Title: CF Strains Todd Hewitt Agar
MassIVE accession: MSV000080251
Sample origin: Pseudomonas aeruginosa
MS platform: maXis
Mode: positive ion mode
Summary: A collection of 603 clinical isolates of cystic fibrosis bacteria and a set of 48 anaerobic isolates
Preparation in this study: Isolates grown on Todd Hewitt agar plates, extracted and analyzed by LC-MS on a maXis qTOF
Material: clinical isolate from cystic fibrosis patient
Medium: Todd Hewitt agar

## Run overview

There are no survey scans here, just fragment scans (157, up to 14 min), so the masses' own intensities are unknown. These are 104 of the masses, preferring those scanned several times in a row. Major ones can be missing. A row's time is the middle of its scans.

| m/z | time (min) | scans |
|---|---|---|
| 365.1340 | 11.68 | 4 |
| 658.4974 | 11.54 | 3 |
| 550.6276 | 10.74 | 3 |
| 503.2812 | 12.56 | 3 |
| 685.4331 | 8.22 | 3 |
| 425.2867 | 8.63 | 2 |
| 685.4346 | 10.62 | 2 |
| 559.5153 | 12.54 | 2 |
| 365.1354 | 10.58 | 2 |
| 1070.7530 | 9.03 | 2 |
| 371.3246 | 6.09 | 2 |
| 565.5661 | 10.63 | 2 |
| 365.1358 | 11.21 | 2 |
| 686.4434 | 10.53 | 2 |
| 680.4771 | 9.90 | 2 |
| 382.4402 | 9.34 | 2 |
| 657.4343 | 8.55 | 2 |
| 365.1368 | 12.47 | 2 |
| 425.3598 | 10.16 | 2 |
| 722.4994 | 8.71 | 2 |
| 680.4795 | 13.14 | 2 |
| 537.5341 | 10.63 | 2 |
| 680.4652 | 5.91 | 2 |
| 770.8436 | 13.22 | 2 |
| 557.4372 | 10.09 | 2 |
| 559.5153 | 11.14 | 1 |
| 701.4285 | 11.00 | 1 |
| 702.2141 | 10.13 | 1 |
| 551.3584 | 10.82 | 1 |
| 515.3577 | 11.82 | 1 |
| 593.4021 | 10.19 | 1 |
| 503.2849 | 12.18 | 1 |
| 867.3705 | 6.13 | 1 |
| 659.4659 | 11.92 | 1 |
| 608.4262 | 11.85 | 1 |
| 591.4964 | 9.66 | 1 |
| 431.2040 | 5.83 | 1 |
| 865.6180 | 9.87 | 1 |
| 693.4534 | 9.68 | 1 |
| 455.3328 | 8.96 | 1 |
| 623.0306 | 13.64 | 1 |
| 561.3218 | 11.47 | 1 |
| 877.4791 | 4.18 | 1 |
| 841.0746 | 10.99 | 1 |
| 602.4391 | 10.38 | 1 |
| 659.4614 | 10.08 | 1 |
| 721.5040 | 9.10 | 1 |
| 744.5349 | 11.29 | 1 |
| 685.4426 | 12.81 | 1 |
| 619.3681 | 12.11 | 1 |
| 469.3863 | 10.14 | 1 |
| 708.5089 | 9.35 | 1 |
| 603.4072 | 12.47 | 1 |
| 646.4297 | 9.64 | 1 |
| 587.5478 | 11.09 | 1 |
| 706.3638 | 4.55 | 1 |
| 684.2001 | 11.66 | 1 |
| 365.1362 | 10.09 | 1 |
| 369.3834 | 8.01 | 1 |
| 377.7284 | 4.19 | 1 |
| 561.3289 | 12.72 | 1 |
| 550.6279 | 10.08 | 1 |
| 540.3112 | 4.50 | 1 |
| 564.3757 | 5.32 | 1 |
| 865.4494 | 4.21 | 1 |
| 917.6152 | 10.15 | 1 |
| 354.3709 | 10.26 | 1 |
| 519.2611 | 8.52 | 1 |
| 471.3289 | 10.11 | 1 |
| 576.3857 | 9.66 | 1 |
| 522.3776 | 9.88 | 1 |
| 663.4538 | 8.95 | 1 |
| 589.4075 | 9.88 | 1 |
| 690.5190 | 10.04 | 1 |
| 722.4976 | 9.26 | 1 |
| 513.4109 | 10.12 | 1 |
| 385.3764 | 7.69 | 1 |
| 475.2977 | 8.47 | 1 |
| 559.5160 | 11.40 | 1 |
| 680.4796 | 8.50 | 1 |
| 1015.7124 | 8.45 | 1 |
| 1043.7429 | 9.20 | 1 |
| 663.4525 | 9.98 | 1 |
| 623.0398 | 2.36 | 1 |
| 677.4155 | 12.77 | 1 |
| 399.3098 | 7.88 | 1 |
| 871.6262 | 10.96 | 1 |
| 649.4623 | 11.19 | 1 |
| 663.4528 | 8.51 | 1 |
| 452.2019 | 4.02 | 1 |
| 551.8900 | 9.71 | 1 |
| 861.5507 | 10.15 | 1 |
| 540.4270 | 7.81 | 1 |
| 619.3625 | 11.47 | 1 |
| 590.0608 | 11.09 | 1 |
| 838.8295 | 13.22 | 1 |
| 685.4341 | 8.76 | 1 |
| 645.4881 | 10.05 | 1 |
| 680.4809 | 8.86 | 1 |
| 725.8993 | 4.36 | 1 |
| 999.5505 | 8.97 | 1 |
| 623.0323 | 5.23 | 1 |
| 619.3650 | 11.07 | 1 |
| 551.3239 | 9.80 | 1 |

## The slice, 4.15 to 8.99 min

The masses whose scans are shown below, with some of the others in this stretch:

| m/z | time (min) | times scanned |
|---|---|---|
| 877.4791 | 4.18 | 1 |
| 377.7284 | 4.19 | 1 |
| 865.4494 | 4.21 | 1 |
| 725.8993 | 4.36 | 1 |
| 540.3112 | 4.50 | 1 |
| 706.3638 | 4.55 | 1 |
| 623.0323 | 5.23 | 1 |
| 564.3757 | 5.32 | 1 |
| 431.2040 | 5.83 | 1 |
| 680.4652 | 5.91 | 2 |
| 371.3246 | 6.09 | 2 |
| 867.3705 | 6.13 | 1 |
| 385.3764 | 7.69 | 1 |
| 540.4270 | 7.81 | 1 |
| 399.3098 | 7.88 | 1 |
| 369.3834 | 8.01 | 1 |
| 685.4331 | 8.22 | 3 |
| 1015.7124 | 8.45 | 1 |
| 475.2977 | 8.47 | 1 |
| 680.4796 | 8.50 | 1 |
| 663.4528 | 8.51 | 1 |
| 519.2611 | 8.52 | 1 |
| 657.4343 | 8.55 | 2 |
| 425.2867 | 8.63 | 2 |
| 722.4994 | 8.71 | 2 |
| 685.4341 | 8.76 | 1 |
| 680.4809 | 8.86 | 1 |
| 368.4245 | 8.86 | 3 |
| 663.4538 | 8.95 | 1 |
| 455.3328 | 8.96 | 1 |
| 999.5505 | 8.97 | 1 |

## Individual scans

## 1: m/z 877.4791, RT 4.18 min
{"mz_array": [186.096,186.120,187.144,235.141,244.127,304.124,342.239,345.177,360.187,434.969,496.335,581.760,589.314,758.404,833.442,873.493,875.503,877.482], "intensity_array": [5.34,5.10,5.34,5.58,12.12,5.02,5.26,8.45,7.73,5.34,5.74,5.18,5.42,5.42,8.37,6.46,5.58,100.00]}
Ion formula probably C43H66N8NaO10+. This ion alone may not settle the call. Confidence 0.74.
Fragment ions:
877.482 C43H66N8NaO10+ precursor
833.442 C42H62N6NaO10+ (CH4N2 lost)
186.120 C6H17N3NaO2+

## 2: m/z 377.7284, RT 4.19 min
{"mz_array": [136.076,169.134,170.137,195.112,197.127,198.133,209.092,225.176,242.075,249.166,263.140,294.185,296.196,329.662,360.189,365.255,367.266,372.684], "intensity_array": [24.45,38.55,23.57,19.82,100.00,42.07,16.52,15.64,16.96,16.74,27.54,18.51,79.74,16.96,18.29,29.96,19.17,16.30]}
Small ions: 169.134 C9H17N2O+, 136.076 C8H10NO+. Often a marker: 136.076 (tyrosine immonium); isomers are possible. No confident formula. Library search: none.

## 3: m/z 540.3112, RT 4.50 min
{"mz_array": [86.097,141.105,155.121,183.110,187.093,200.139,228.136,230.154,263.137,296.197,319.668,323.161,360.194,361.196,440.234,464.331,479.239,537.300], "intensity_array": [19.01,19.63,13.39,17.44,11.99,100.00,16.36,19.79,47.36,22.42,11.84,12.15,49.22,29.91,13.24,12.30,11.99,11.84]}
Small ions: 86.097 C5H12N+. Often a marker: 86.097 (leucine or isoleucine immonium); isomers are possible. No confident formula. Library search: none.

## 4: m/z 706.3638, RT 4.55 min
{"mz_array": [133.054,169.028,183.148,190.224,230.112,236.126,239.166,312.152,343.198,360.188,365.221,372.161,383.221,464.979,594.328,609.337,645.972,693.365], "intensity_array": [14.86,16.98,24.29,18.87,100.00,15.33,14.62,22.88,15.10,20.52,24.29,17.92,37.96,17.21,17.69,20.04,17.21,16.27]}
Formula only (level 4): C43H48FN3O5, [M+H]+.
Fragment ions:
609.337 C40H46FO4+ (C3H3N3O lost)
343.198 C20H27N2O3+
236.126 C13H18NO3+
183.148 C10H19N2O+

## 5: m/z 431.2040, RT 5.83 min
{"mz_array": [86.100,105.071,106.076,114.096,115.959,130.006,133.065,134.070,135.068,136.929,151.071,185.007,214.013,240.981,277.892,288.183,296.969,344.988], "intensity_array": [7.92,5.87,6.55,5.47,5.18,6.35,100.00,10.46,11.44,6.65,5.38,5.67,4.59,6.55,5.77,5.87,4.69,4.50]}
Ion formula probably C24H31O7+. A better scan would help confirm this. Confidence 0.83.
Fragment ions:
185.007 C7H5O6+
133.065 C9H9O+
105.071 C8H9+

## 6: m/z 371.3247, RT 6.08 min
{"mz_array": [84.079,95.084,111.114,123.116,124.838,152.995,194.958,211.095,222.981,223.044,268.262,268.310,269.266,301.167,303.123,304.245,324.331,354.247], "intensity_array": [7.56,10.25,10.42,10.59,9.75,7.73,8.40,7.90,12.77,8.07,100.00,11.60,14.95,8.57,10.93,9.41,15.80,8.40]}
Ion formula probably C21H43N2O3+. Confidence 0.83.
Fragment ions:
268.262 C17H34NO+
123.116 C9H15+
95.084 C7H11+
84.079 C5H10N+

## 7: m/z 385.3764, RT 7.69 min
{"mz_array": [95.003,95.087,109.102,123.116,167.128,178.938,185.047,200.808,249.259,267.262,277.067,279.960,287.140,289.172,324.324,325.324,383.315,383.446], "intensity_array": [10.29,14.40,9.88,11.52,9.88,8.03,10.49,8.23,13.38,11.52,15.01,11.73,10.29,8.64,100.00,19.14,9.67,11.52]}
Ion formula probably C23H49N2O2+. A better scan would help confirm this.

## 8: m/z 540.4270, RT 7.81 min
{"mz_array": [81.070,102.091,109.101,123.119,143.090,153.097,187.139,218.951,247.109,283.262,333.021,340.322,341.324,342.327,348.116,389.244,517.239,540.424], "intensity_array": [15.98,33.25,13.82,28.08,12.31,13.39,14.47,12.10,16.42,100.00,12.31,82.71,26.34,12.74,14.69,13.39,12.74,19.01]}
Ion formula probably C31H58NO6+. A better scan would help confirm this. Confidence 0.88.
Fragment ions:
540.424 C31H58NO6+ precursor
340.322 C21H42NO2+
283.262 C18H35O2+
109.101 C8H13+
102.091 C5H12NO+
81.070 C6H9+

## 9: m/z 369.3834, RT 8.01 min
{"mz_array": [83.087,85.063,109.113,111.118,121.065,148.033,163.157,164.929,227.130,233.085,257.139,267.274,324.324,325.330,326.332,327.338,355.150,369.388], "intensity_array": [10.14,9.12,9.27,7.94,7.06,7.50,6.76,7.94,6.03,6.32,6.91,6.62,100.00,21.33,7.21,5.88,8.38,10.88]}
Likely formula C23H48N2O ([M+H]+, ion C23H49N2O+). Confidence 0.86.
Fragment ions:
327.338 C20H43N2O+ (C3H6 lost)
324.324 C21H42NO+ (C2H7N lost)
111.118 C8H15+
Chance of each structure for C23H48N2O [M+H]+:
Stearamidopropyl dimethylamine, CCCCCCCCCCCCCCCCCC(=O)NCCCN(C)C, p=47%
N-[3-(dimethylamino)propyl]-16-methylheptadecanamide, CC(C)CCCCCCCCCCCCCCC(=O)NCCCN(C)C, p=9%
not listed, p=44%

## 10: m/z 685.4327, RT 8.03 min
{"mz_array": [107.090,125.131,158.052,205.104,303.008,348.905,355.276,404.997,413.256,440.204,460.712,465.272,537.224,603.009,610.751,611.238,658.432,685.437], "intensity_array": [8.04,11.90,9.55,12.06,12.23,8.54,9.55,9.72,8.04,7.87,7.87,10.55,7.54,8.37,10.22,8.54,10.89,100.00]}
Ion formula C42H63NaO4P+; adduct and structure open. This ion alone may not settle the call.

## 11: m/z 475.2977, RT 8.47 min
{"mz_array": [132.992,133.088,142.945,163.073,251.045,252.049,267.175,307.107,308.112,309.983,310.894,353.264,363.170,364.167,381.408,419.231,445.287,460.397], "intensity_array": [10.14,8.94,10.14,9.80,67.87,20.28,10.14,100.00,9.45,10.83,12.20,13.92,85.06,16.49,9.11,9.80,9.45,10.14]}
Ion formula probably C28H44O4P+. Confidence 0.81.
Fragment ions:
445.287 C27H42O3P+ (CH2O lost)
419.231 C24H36O4P+ (C4H8 lost)
363.170 C20H28O4P+
307.107 C16H20O4P+
267.175 C19H23O+
251.045 C12H12O4P+
Chance of each structure for C28H43O4P [M+H]+:
CC(C)(C)CC(C)(C)c1ccc(OP(=O)(O)Oc2ccc(C(C)(C)CC(C)(C)C)cc2)cc1, p=15%
bis(2,4-ditert-butylphenyl) hydrogen phosphate, CC(C)(C)c1ccc(OP(=O)(O)Oc2ccc(C(C)(C)C)cc2C(C)(C)C)c(C(C)(C)C)c1, p=5%
not listed, p=80%

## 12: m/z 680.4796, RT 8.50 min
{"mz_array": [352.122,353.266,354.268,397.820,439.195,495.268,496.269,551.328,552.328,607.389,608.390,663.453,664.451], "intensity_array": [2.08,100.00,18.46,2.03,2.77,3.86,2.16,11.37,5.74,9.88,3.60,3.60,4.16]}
Ion formula probably C42H67NO4P+.

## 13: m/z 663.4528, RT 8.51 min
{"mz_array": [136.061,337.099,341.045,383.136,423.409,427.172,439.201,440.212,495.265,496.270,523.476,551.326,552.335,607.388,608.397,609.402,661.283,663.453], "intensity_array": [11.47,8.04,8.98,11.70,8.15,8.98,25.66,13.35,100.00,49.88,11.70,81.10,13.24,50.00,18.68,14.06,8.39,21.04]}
[M+H]+ of C42H63O4P. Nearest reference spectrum Tris(2,4-di-tert-butylphenyl)phosphate, O=P(Oc1ccc(C(C)(C)C)cc1C(C)(C)C)(Oc1ccc(C(C)(C)C)cc1C(C)(C)C)Oc1ccc(C(C)(C)C)cc1C(C)(C)C; the fit is partial, so an isomer is as likely.
Fragment ions:
663.453 C42H64O4P+ precursor
609.402 C38H58O4P+ (C4H6 lost)
607.388 C38H56O4P+ (C4H8 lost)
551.326 C34H48O4P+
495.265 C30H40O4P+
439.201 C26H32O4P+

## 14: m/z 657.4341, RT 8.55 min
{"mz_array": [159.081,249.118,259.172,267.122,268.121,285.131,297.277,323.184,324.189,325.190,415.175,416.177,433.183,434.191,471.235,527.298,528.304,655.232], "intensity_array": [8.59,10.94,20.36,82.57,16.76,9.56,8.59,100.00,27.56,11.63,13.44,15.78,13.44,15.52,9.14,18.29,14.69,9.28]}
Likely formula C39H60O8 ([M+H]+, ion C39H61O8+). A better scan would help confirm this. Confidence 0.70.
Fragment ions:
527.298 C31H43O7+
471.235 C27H35O7+
433.183 C23H29O8+
415.175 C23H27O7+
323.184 C18H27O5+
297.277 C19H37O2+
285.131 C14H21O6+
267.122 C14H19O5+
159.081 C11H11O+
Chance of each structure for C39H60O8 [M+H]+:
CC(C)(C)c1cc(CCC(=O)OCC(CO)(CO)COC(=O)CCc2cc(C(C)(C)C)c(O)c(C(C)(C)C)c2)cc(C(C)(C)C)c1O, p=24%
CC(C)(C)c1cc(CCC(=O)OCC(C)(COC(=O)CCc2cc(C(C)(C)C)c(O)c(C(C)(C)C)c2)C(O)O)cc(C(C)(C)C)c1O, p=7%
CC(C)(C)c1cc(CCC(=O)OCOCCCOCOC(=O)CCc2cc(C(C)(C)C)c(O)c(C(C)(C)C)c2)cc(C(C)(C)C)c1O, p=3%
not listed, p=66%

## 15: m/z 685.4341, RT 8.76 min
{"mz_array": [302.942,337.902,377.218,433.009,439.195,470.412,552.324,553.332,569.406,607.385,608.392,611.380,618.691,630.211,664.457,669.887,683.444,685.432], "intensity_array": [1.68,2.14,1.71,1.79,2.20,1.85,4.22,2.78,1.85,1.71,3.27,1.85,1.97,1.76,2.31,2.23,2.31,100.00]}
Ion formula C42H63NaO4P+; adduct and structure open. This ion alone may not settle the call.

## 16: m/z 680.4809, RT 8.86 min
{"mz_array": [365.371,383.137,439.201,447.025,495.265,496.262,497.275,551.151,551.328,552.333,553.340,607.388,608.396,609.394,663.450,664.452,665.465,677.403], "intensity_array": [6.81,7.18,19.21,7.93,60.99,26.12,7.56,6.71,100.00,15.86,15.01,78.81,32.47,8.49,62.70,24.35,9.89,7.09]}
Ion formula probably C42H67NO4P+. Confidence 0.86.
Fragment ions:
663.450 C42H64O4P+ (NH3 lost)
607.388 C38H56O4P+ (C4H11N lost)
553.340 C34H50O4P+
551.328 C34H48O4P+
496.262 C29H39NO4P+
495.265 C30H40O4P+
439.201 C26H32O4P+
383.137 C22H24O4P+

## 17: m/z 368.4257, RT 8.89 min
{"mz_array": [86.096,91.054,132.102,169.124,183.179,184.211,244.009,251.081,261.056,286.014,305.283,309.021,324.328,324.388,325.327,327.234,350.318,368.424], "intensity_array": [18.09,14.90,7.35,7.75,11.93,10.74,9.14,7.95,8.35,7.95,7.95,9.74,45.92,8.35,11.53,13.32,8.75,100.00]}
Ion formula probably C25H54N+. A better scan would help confirm this.

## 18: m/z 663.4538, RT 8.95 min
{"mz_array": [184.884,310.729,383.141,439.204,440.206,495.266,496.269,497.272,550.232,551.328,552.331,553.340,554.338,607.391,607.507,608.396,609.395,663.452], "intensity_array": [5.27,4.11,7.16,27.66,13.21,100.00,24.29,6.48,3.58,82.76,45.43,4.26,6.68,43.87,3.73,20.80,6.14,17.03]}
C42H63O4P, seen as [M+H]+. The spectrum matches Tris(2,4-di-tert-butylphenyl)phosphate, CC(C)(C)c1ccc(OP(=O)(Oc2ccc(C(C)(C)C)cc2C(C)(C)C)Oc2ccc(C(C)(C)C)cc2C(C)(C)C)c(C(C)(C)C)c1 (MSI level 2).
Fragment ions:
663.452 C42H64O4P+ precursor
607.391 C38H56O4P+ (C4H8 lost)
553.340 C34H50O4P+
551.328 C34H48O4P+
495.266 C30H40O4P+
439.204 C26H32O4P+
383.141 C22H24O4P+

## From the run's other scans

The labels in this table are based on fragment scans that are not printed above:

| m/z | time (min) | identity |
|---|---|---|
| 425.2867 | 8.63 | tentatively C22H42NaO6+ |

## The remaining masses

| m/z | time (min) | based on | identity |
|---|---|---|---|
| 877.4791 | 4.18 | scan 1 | tentatively C43H66N8NaO10+ |
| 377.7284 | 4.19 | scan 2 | unlabelled |
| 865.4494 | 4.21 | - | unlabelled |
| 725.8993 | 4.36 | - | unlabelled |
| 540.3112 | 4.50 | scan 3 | unlabelled |
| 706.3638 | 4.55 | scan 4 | probably C43H48FN3O5 [M+H]+ |
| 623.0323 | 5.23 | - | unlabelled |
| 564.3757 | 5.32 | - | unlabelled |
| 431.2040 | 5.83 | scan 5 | tentatively C24H31O7+ |
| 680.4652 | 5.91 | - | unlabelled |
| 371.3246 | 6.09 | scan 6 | tentatively C21H43N2O3+ |
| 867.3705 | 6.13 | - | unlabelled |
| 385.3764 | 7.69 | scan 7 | tentatively C23H49N2O2+ |
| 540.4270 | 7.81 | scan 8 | tentatively C31H58NO6+ |
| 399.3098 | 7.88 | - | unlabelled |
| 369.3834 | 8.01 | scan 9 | probably C23H48N2O [M+H]+ |
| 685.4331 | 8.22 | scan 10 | probably C42H63NaO4P+ |
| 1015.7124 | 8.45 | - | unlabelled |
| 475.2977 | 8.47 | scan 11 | tentatively C28H44O4P+ |
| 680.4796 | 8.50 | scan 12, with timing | probably [M+NH4]+ of the molecule that gives 663.4528 (tentatively Tris(2,4-di-tert-butylphenyl)phosphate or an isomer), usually a lab contaminant |
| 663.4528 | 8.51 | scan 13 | tentatively Tris(2,4-di-tert-butylphenyl)phosphate or an isomer, C42H63O4P [M+H]+, usually a lab contaminant |
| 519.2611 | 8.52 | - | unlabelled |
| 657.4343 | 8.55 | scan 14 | probably C39H60O8 [M+H]+ |
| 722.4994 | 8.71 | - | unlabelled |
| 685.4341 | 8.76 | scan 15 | probably C42H63NaO4P+ |
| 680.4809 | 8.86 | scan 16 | tentatively C42H67NO4P+ |
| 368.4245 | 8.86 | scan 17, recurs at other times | tentatively C25H54N+ (perhaps background, or a peak's tail) |
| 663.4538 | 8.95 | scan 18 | putatively Tris(2,4-di-tert-butylphenyl)phosphate, C42H63O4P [M+H]+, usually a lab contaminant |
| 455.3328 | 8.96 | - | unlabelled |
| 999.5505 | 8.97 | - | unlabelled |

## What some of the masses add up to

- At 8.51 min, 2 masses probably come from one molecule, tentatively Tris(2,4-di-tert-butylphenyl)phosphate or an isomer (C42H63O4P), usually a lab contaminant: 663.4528 [M+H]+ and 680.4796 [M+NH4]+.